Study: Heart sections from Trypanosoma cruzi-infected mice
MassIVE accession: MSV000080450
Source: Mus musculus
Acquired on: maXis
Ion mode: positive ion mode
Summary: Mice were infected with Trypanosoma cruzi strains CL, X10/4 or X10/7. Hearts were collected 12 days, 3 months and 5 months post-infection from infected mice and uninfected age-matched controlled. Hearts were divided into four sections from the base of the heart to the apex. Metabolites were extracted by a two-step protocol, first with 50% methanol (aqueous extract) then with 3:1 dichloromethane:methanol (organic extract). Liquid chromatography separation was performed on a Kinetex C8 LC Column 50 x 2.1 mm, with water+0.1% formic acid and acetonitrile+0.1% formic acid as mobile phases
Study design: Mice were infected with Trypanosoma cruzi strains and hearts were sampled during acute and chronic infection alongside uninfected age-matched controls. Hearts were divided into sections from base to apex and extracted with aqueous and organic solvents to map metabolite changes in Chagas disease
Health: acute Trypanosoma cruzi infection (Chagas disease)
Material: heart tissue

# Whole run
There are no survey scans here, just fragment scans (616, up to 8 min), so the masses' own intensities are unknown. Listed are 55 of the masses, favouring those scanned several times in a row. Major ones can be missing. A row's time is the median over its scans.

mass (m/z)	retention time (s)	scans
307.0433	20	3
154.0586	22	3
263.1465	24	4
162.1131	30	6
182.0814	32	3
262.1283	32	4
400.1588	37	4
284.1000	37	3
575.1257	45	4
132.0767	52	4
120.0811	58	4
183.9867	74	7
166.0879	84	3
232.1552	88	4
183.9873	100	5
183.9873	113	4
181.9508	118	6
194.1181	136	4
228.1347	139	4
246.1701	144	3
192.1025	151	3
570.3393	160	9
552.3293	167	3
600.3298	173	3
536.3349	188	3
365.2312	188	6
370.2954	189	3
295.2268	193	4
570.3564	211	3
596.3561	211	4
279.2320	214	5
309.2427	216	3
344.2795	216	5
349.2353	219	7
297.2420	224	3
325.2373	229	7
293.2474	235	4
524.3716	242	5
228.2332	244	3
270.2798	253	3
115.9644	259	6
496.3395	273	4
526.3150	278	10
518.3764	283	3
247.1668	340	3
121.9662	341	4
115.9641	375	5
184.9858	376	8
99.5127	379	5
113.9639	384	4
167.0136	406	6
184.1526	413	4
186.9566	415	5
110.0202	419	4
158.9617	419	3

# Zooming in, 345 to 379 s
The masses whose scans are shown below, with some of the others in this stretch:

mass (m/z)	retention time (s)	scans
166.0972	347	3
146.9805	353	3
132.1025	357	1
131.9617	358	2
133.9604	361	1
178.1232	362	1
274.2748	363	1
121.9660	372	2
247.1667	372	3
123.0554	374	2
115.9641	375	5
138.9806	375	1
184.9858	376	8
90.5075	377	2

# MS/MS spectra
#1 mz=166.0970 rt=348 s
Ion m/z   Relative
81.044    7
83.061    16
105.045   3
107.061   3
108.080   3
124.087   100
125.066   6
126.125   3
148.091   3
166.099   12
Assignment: C8H12N3O+; most likely C8H11N3O as [M+H]+. No structure assigned.
Peak assignments: 166.099 = C8H12N3O+ precursor | 124.087 = C6H10N3+ (loss of C2H2O) | 83.061 = C4H7N2+ (loss of C4H5NO) | 81.044 = C4H5N2+ (loss of C4H7NO)
Candidates for C8H11N3O [M+H]+, with the chance of each: CC(=O)Nc1ccc(C)c(N)n1 (in silico), p=8% | CC(=O)Nc1cc(C)cc(N)n1 (in silico), p=4% | CC(=O)Nc1nc(N)ccc1C (in silico), p=3% | other, p=85%

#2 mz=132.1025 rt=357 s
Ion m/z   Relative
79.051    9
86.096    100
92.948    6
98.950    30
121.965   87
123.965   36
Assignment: Ion formula C6H14NO2+; adduct and structure open. This scan alone may not settle the call. Some main peaks are unassigned, so the spectrum may be mixed.

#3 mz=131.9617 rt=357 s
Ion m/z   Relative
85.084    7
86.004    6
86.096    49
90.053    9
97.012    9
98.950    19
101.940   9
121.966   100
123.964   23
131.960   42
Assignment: Reads as inorganic or metal-containing ion. This scan alone may not settle the call.

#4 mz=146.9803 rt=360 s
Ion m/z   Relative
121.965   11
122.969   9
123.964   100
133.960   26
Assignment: Reads as inorganic or metal-containing ion.

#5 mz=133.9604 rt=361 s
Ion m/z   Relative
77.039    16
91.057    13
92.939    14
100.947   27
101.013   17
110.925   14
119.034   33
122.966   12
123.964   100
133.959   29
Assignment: Reads as inorganic or metal-containing ion.

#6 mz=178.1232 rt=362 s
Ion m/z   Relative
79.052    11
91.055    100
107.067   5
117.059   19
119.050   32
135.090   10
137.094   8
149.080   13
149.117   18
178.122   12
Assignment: Ion formula C11H16NO+; adduct and structure open. This scan alone may not settle the call.
Peak assignments: 178.122 = C11H16NO+ precursor | 119.050 = C8H7O+ (loss of C3H9N) | 91.055 = C7H7+ (loss of C4H9NO)
Candidates for C11H16NO [M]+, with the chance of each: (2-formylphenyl)methyl-trimethylazanium, C[N+](C)(C)Cc1ccccc1C=O, p=34% | (4-formylphenyl)methyl-trimethylazanium, C[N+](C)(C)Cc1ccc(C=O)cc1, p=22% | trimethyl-(2-oxo-1-phenylethyl)azanium, C[N+](C)(C)C(C=O)c1ccccc1, p=5% | trimethyl(phenacyl)azanium, C[N+](C)(C)CC(=O)c1ccccc1, p=4% | other, p=35%

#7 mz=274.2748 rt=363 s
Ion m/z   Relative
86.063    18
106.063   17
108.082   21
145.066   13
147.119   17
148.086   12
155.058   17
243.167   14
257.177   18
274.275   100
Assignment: Ion formula probably C16H36NO2+. This scan alone may not settle the call.

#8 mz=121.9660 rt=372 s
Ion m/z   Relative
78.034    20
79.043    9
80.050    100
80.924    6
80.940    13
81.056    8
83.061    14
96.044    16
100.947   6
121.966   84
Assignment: Reads as inorganic or metal-containing ion. This scan alone may not settle the call.

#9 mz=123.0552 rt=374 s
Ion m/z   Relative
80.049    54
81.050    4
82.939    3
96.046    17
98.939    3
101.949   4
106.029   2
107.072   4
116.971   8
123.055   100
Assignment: Likely Nicotinamide, NC(=O)c1cccnc1 (C6H6N2O, [M+H]+). This scan alone may not settle the call.
Peak assignments: 123.055 = C6H7N2O+ precursor | 106.029 = C6H4NO+ (loss of NH3) | 96.046 = C5H6NO+ (loss of HCN) | 80.049 = C5H6N+ (loss of HNCO)
Candidates for C6H6N2O [M+H]+, with the chance of each: Nicotinamide, NC(=O)c1cccnc1, p=88% | other, p=12%

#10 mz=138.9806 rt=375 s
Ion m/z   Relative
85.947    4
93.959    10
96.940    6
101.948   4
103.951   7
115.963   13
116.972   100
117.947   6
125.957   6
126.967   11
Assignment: Reads as inorganic or metal-containing ion.

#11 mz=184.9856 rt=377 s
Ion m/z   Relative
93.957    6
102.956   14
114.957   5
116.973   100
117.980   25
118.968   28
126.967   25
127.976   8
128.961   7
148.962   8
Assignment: Reads as inorganic or metal-containing ion.

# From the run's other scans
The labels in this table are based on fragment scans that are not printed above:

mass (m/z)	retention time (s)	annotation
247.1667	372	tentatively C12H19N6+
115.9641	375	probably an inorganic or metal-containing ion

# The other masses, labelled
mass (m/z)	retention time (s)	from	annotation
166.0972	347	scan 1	probably C8H11N3O [M+H]+
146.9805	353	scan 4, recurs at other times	probably an inorganic or metal-containing ion (perhaps background, or a peak's tail)
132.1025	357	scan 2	probably C6H14NO2+ (the spectrum may be mixed)
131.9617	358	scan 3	probably an inorganic or metal-containing ion
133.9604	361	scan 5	probably an inorganic or metal-containing ion
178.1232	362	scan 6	probably C11H16NO+
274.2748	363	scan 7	tentatively C16H36NO2+
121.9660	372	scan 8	probably an inorganic or metal-containing ion
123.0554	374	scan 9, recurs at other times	likely Nicotinamide, C6H6N2O [M+H]+ (perhaps background, or a peak's tail)
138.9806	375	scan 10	probably an inorganic or metal-containing ion
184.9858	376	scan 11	probably an inorganic or metal-containing ion
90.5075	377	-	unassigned